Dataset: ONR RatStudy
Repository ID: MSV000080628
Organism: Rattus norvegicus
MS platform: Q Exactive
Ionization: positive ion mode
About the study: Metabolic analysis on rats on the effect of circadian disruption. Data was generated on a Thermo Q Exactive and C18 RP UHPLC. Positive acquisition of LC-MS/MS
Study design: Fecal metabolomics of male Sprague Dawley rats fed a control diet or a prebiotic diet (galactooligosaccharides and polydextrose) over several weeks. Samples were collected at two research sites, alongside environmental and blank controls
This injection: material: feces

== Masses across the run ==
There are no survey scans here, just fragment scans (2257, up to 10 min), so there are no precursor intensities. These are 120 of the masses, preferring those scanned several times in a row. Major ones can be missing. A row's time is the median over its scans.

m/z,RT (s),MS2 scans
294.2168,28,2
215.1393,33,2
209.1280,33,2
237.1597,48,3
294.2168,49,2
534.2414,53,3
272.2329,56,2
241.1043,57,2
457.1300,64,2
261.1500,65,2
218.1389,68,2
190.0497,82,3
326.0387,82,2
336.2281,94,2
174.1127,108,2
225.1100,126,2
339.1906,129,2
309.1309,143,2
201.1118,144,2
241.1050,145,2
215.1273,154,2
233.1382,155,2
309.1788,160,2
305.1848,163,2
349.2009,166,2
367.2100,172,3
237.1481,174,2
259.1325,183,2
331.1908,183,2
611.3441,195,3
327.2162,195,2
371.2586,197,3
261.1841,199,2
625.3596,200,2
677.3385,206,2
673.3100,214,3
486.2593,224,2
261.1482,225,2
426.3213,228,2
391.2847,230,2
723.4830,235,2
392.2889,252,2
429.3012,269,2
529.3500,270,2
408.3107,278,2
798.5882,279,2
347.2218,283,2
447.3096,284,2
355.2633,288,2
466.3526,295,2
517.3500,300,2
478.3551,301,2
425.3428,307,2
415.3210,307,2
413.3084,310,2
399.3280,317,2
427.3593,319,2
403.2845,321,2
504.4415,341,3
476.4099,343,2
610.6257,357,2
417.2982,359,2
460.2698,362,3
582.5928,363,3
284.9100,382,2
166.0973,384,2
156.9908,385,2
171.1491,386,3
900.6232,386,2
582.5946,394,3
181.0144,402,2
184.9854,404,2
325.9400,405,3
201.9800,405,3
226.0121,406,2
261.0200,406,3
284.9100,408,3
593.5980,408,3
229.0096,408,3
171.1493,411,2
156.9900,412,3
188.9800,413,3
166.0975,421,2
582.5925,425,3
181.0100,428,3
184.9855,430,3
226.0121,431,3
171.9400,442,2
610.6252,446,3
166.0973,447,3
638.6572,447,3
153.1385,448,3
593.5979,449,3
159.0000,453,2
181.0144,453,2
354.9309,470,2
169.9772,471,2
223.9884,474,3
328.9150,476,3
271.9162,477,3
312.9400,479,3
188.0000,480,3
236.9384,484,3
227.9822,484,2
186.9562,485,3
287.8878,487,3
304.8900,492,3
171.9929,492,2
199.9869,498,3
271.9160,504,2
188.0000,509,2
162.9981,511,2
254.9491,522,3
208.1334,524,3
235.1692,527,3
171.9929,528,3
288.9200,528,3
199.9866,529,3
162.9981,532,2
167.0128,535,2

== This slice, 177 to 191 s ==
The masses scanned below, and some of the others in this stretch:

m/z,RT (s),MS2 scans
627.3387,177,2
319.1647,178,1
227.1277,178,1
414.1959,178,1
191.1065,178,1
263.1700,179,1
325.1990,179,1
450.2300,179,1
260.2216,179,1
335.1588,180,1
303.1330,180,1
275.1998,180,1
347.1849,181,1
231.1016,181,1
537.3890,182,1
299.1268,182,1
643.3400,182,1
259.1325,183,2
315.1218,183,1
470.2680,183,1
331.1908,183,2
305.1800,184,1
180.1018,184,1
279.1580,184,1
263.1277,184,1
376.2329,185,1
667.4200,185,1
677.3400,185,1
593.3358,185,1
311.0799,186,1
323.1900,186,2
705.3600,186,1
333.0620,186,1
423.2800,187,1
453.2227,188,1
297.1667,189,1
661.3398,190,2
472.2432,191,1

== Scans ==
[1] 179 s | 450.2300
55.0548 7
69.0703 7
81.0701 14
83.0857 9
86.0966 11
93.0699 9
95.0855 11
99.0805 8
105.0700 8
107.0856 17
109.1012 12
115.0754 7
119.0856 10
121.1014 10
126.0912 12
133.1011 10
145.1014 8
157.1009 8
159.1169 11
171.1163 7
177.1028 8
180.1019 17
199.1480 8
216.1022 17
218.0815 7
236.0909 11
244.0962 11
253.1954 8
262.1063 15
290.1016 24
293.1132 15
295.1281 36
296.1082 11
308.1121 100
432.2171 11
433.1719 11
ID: By mass alone: 171.1163 C13H15+, 159.1169 C12H15+, 157.1009 C12H13+, 145.1014 C11H13+, 133.1011 C10H13+, 119.0856 C9H11+, 109.1012 C8H13+, 107.0856 C8H11+, 105.0700 C8H9+, 95.0855 C7H11+, 93.0699 C7H9+, 86.0966 C5H12N+, 83.0857 C6H11+, 81.0701 C6H9+, 69.0703 C5H9+, 55.0548 C4H7+.

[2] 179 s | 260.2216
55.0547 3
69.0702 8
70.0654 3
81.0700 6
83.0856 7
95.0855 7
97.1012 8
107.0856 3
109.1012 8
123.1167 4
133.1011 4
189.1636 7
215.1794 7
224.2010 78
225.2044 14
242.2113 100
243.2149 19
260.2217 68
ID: C14H30NO3+; most likely C14H29NO3 as [M+H]+. No structure assigned. (p = 0.99). Likely class: Fatty Acyls.
Fragment ions:
m/z 69.0702 C5H9+
m/z 81.0700 C6H9+
m/z 83.0856 C6H11+
m/z 95.0855 C7H11+
m/z 97.1012 C7H13+
m/z 109.1012 C8H13+
m/z 123.1167 C9H15+
m/z 133.1011 C10H13+
m/z 189.1636 C14H21+
m/z 224.2010 C14H26NO+
m/z 242.2113 C14H28NO2+
m/z 260.2217 C14H30NO3+ (precursor)

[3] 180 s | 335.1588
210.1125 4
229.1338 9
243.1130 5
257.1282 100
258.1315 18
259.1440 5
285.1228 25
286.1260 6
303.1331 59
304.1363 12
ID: C17H23N2O5+; most likely C17H22N2O5 as [M+H]+. No structure assigned. (p = 0.98).
Fragment ions:
m/z 229.1338 C14H17N2O+
m/z 243.1130 C14H15N2O2+
m/z 257.1282 C15H17N2O2+
m/z 259.1440 C15H19N2O2+
m/z 285.1228 C16H17N2O3+
m/z 303.1331 C16H19N2O4+

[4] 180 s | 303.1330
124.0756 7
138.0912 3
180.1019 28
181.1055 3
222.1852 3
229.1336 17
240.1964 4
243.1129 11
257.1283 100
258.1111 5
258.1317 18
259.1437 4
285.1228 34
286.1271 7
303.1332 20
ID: The ion is C16H19N2O4+. (p = 0.99).
Fragment ions:
m/z 124.0756 C7H10NO+
m/z 180.1019 C10H14NO2+
m/z 229.1336 C14H17N2O+
m/z 243.1129 C14H15N2O2+
m/z 257.1283 C15H17N2O2+
m/z 258.1111 C15H16NO3+
m/z 285.1228 C16H17N2O3+
m/z 303.1332 C16H19N2O4+ (precursor)

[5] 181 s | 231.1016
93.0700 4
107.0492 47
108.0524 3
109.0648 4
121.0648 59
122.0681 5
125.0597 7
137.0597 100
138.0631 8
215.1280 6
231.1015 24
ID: C14H14O3, seen as [M+H]+. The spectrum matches Dihydroresveratrol, Oc1ccc(CCc2cc(O)cc(O)c2)cc1 (MSI level 2). Class: Phenylpropanoids and polyketides > Stilbenes.
Fragment ions:
m/z 93.0700 C7H9+
m/z 107.0492 C7H7O+ hydroxybenzyl
m/z 109.0648 C7H9O+
m/z 121.0648 C8H9O+
m/z 125.0597 C7H9O2+
m/z 137.0597 C8H9O2+
m/z 231.1015 C14H15O3+ (precursor)

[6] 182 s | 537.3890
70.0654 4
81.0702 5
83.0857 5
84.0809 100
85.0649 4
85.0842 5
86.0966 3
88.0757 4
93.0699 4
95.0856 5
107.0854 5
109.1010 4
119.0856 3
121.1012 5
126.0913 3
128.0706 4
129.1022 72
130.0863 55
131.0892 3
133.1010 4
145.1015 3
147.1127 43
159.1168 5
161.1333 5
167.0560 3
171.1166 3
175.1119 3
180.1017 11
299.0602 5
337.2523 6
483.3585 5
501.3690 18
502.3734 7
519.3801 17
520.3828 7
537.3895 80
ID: C30H53N2O6+; most likely C30H52N2O6 as [M+H]+. No structure assigned. (p = 0.97). Likely class: Steroids and steroid derivatives.
Possible structures for C30H52N2O6 [M+H]+ (probability):
Lys-bMCA, CC(CCC(=O)NC(CCCCN)C(=O)O)C1CCC2C3C(O)C(O)C4CC(O)CCC4(C)C3CCC12C (in silico) (0.07)
Lys-CA, CC(CCC(=O)NC(CCCCN)C(=O)O)C1CCC2C3C(O)CC4CC(O)CCC4(C)C3CC(O)C12C (0.05)
something else (0.88)
Fragment ions:
m/z 70.0654 C4H8N+
m/z 81.0702 C6H9+
m/z 83.0857 C6H11+
m/z 84.0809 C5H10N+
m/z 85.0649 C5H9O+
m/z 88.0757 C4H10NO+
m/z 95.0856 C7H11+
m/z 107.0854 C8H11+
m/z 109.1010 C8H13+
m/z 128.0706 C6H10NO2+
m/z 129.1022 C6H13N2O+
m/z 130.0863 C6H12NO2+
m/z 133.1010 C10H13+
m/z 147.1127 C6H15N2O2+
m/z 159.1168 C12H15+
m/z 161.1333 C12H17+
m/z 180.1017 C10H14NO2+
m/z 483.3585 C30H47N2O3+
m/z 501.3690 C30H49N2O4+
m/z 519.3801 C30H51N2O5+
m/z 537.3895 C30H53N2O6+ (precursor)

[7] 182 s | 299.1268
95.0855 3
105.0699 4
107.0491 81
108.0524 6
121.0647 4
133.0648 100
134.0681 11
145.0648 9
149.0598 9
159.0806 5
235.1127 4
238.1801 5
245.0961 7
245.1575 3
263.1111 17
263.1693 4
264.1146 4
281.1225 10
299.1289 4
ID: Enterolactone, C18H18O4, [M+H]+, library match (level 2). SMILES O=C1OCC(Cc2cccc(O)c2)C1Cc1cccc(O)c1. Compound class: Lignans, neolignans and related compounds > Furanoid lignans.
Fragment ions:
m/z 105.0699 C8H9+
m/z 107.0491 C7H7O+
m/z 121.0647 C8H9O+
m/z 133.0648 C9H9O+
m/z 145.0648 C10H9O+
m/z 149.0598 C9H9O2+
m/z 159.0806 C11H11O+
m/z 235.1127 C17H15O+
m/z 245.0961 C18H13O+
m/z 299.1289 C18H19O4+ (precursor)

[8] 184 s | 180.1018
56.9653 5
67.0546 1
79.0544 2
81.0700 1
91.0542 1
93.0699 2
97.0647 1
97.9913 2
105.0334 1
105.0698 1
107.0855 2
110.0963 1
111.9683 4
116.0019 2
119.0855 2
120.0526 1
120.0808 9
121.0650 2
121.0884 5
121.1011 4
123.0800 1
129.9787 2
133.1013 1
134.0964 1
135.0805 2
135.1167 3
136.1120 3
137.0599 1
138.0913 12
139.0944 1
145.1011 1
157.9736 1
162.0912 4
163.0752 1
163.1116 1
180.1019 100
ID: The ion is C10H14NO2+. May be an in-source fragment. (p = 0.99).
Fragment ions:
m/z 67.0546 C5H7+
m/z 79.0544 C6H7+
m/z 81.0700 C6H9+
m/z 91.0542 C7H7+
m/z 93.0699 C7H9+
m/z 97.0647 C6H9O+
m/z 105.0334 C7H5O+
m/z 105.0698 C8H9+
m/z 107.0855 C8H11+
m/z 110.0963 C7H12N+
m/z 119.0855 C9H11+
m/z 120.0808 C8H10N+
m/z 121.0650 C8H9O+
m/z 123.0800 C8H11O+
m/z 134.0964 C9H12N+
m/z 135.0805 C9H11O+
m/z 136.1120 C9H14N+
m/z 137.0599 C8H9O2+
m/z 138.0913 C8H12NO+
m/z 162.0912 C10H12NO+
m/z 163.0752 C10H11O2+
m/z 180.1019 C10H14NO2+ (precursor)

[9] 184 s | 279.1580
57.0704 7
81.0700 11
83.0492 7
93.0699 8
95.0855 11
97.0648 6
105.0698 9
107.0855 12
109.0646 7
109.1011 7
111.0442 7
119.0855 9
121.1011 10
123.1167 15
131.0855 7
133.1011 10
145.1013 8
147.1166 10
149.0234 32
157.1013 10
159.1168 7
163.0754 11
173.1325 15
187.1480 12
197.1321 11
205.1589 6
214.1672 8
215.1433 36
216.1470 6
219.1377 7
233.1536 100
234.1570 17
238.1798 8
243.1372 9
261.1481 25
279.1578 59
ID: C16H23O4+; most likely C16H22O4 as [M+H]+. No structure assigned. (p = 0.96).
Fragment ions:
m/z 57.0704 C4H9+
m/z 81.0700 C6H9+
m/z 83.0492 C5H7O+
m/z 93.0699 C7H9+
m/z 95.0855 C7H11+
m/z 97.0648 C6H9O+
m/z 105.0698 C8H9+
m/z 107.0855 C8H11+
m/z 109.0646 C7H9O+
m/z 109.1011 C8H13+
m/z 111.0442 C6H7O2+
m/z 119.0855 C9H11+
m/z 123.1167 C9H15+
m/z 131.0855 C10H11+
m/z 133.1011 C10H13+
m/z 145.1013 C11H13+
m/z 147.1166 C11H15+
m/z 149.0234 C8H5O3+
m/z 157.1013 C12H13+
m/z 159.1168 C12H15+
m/z 163.0754 C10H11O2+
m/z 173.1325 C13H17+
m/z 187.1480 C14H19+
m/z 197.1321 C15H17+
m/z 205.1589 C14H21O+
m/z 215.1433 C15H19O+
m/z 219.1377 C14H19O2+
m/z 233.1536 C15H21O2+
m/z 243.1372 C16H19O2+
m/z 261.1481 C16H21O3+
m/z 279.1578 C16H23O4+ (precursor)

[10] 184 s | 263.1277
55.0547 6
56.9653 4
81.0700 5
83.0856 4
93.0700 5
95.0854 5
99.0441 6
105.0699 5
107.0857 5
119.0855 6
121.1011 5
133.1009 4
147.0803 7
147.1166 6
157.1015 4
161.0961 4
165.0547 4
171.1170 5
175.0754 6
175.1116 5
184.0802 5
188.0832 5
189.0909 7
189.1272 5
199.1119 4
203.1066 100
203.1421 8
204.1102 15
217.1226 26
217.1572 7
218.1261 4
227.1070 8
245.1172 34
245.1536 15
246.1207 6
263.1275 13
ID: The ion is C15H19O4+. (p = 1.00).
Fragment ions:
m/z 55.0547 C4H7+
m/z 81.0700 C6H9+
m/z 83.0856 C6H11+
m/z 93.0700 C7H9+
m/z 95.0854 C7H11+
m/z 99.0441 C5H7O2+
m/z 105.0699 C8H9+
m/z 107.0857 C8H11+
m/z 119.0855 C9H11+
m/z 133.1009 C10H13+
m/z 147.0803 C10H11O+
m/z 147.1166 C11H15+
m/z 161.0961 C11H13O+
m/z 165.0547 C9H9O3+
m/z 171.1170 C13H15+
m/z 175.0754 C11H11O2+
m/z 175.1116 C12H15O+
m/z 189.0909 C12H13O2+
m/z 189.1272 C13H17O+
m/z 203.1066 C13H15O2+
m/z 217.1226 C14H17O2+
m/z 227.1070 C15H15O2+
m/z 245.1172 C15H17O3+
m/z 263.1275 C15H19O4+ (precursor)

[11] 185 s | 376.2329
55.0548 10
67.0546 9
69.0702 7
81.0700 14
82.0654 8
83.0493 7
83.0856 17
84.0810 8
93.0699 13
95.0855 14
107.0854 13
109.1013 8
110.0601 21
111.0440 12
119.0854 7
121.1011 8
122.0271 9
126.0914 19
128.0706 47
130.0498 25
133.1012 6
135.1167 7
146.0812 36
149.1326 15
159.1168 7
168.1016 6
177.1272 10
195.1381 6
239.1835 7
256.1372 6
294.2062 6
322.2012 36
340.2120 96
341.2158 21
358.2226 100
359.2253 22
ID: C18H34NO7+; most likely C18H33NO7 as [M+H]+. No structure assigned. (p = 0.94).
Fragment ions:
m/z 55.0548 C4H7+
m/z 67.0546 C5H7+
m/z 69.0702 C5H9+
m/z 81.0700 C6H9+
m/z 82.0654 C5H8N+
m/z 83.0493 C5H7O+
m/z 83.0856 C6H11+
m/z 84.0810 C5H10N+
m/z 93.0699 C7H9+
m/z 95.0855 C7H11+
m/z 107.0854 C8H11+
m/z 109.1013 C8H13+
m/z 110.0601 C6H8NO+
m/z 111.0440 C6H7O2+
m/z 119.0854 C9H11+
m/z 126.0914 C7H12NO+
m/z 128.0706 C6H10NO2+
m/z 130.0498 C5H8NO3+
m/z 133.1012 C10H13+
m/z 135.1167 C10H15+
m/z 146.0812 C6H12NO3+
m/z 149.1326 C11H17+
m/z 159.1168 C12H15+
m/z 168.1016 C9H14NO2+
m/z 177.1272 C12H17O+
m/z 195.1381 C12H19O2+
m/z 294.2062 C17H28NO3+
m/z 322.2012 C18H28NO4+
m/z 340.2120 C18H30NO5+
m/z 358.2226 C18H32NO6+

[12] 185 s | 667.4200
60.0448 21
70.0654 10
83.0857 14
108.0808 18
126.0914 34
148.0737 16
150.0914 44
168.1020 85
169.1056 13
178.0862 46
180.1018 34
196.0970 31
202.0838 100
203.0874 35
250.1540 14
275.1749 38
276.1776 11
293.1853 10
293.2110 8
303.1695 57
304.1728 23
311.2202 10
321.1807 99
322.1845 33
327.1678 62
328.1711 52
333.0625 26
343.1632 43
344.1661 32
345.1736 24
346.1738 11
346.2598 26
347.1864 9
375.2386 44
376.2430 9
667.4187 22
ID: By mass alone: 108.0808 C7H10N+, 83.0857 C6H11+, 70.0654 C4H8N+, 60.0448 C2H6NO+.

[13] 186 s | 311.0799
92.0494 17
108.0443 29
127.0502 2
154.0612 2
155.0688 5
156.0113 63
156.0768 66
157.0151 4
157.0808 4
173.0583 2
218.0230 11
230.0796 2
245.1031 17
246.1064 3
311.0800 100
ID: C12H14N4O4S, seen as [M+H]+. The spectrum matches Sulfadimethoxine, COc1cc(NS(=O)(=O)c2ccc(N)cc2)nc(OC)n1 (MSI level 2). Could also be Sulfadoxine (COc1ncnc(NS(=O)(=O)c2ccc(N)cc2)c1OC). (Benzene and substituted derivatives).
Fragment ions:
m/z 92.0494 C6H6N+
m/z 108.0443 C6H6NO+
m/z 127.0502 C5H7N2O2+
m/z 154.0612 C6H8N3O2+
m/z 156.0113 C6H6NO2S+
m/z 156.0768 C6H10N3O2+
m/z 218.0230 C6H8N3O4S+
m/z 245.1031 C12H13N4O2+
m/z 311.0800 C12H15N4O4S+ (precursor)

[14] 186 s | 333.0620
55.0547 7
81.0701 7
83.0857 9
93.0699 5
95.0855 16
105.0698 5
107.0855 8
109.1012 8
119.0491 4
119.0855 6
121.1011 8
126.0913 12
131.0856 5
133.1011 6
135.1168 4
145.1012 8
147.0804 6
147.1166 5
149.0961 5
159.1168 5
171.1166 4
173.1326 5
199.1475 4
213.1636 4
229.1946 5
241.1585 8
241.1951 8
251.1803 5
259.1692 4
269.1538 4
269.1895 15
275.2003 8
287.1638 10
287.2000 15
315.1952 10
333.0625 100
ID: Appears at about the same time as scan 13, and together they fit one molecule, C12H14N4O4S, as [M+H]+ there and [M+Na]+ here. The ion is then C12H14N4NaO4S+.

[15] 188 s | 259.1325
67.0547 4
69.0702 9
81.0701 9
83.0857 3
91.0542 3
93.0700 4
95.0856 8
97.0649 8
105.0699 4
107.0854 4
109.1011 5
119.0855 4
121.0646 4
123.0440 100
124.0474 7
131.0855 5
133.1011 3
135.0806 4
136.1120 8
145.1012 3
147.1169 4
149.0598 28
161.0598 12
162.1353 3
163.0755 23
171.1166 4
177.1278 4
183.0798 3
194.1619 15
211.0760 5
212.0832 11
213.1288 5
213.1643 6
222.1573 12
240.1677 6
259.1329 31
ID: The ion is C16H19O3+. (p = 0.99).
Fragment ions:
m/z 67.0547 C5H7+
m/z 69.0702 C5H9+
m/z 81.0701 C6H9+
m/z 93.0700 C7H9+
m/z 95.0856 C7H11+
m/z 97.0649 C6H9O+
m/z 107.0854 C8H11+
m/z 109.1011 C8H13+
m/z 119.0855 C9H11+
m/z 123.0440 C7H7O2+
m/z 131.0855 C10H11+
m/z 135.0806 C9H11O+
m/z 149.0598 C9H9O2+
m/z 161.0598 C10H9O2+
m/z 163.0755 C10H11O2+
m/z 211.0760 C14H11O2+
m/z 212.0832 C14H12O2+•
m/z 213.1288 C15H17O+
m/z 259.1329 C16H19O3+ (precursor)

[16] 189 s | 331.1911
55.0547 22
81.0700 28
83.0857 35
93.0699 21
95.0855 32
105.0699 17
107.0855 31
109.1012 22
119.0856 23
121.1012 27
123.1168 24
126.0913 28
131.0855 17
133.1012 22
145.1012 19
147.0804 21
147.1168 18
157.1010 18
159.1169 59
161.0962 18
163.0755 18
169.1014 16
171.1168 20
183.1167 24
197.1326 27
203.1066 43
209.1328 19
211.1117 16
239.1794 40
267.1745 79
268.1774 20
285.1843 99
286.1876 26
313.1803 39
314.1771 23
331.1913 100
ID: The ion is C20H27O4+. (p = 1.00).
Fragment ions:
m/z 55.0547 C4H7+
m/z 81.0700 C6H9+
m/z 83.0857 C6H11+
m/z 93.0699 C7H9+
m/z 95.0855 C7H11+
m/z 105.0699 C8H9+
m/z 107.0855 C8H11+
m/z 109.1012 C8H13+
m/z 119.0856 C9H11+
m/z 123.1168 C9H15+
m/z 131.0855 C10H11+
m/z 133.1012 C10H13+
m/z 145.1012 C11H13+
m/z 147.0804 C10H11O+
m/z 147.1168 C11H15+
m/z 157.1010 C12H13+
m/z 159.1169 C12H15+
m/z 161.0962 C11H13O+
m/z 163.0755 C10H11O2+
m/z 169.1014 C13H13+
m/z 171.1168 C13H15+
m/z 183.1167 C14H15+
m/z 197.1326 C15H17+
m/z 203.1066 C13H15O2+
m/z 209.1328 C16H17+
m/z 211.1117 C15H15O+
m/z 239.1794 C18H23+
m/z 267.1745 C19H23O+
m/z 285.1843 C19H25O2+
m/z 313.1803 C20H25O3+
m/z 331.1913 C20H27O4+ (precursor)

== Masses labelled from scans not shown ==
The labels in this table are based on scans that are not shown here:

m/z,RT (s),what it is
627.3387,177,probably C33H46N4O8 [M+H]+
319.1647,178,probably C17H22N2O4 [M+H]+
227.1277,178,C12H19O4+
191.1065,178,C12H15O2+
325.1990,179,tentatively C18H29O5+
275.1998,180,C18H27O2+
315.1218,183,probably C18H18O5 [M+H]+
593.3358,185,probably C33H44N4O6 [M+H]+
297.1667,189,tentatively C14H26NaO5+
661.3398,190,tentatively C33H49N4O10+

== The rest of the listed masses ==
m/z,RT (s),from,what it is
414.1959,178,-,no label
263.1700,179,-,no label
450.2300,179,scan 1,no label
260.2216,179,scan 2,probably C14H29NO3 [M+H]+
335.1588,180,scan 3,probably C17H22N2O5 [M+H]+
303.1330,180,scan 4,C16H19N2O4+
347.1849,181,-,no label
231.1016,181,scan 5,"putatively Dihydroresveratrol, C14H14O3 [M+H]+"
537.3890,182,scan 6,probably C30H52N2O6 [M+H]+
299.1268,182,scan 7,"putatively Enterolactone, C18H18O4 [M+H]+"
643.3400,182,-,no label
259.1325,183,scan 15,C16H19O3+
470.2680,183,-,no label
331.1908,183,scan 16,C20H27O4+
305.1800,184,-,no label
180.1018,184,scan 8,C10H14NO2+
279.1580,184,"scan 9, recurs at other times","probably C16H22O4 [M+H]+ (perhaps background, or a peak's tail)"
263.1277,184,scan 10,C15H19O4+
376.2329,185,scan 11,probably C18H33NO7 [M+H]+
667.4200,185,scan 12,no label
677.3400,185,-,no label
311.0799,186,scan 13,"putatively Sulfadimethoxine or an isomer, C12H14N4O4S [M+H]+, often an added standard"
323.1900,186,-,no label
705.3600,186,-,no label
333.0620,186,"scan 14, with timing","probably [M+Na]+ of the molecule that gives 311.0799 (putatively Sulfadimethoxine or an isomer), often an added standard"
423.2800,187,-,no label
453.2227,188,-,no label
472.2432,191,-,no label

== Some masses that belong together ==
- At 186 s, 2 masses probably come from one molecule, putatively Sulfadimethoxine or an isomer (C12H14N4O4S), often an added standard: 311.0799 [M+H]+ and 333.0620 [M+Na]+.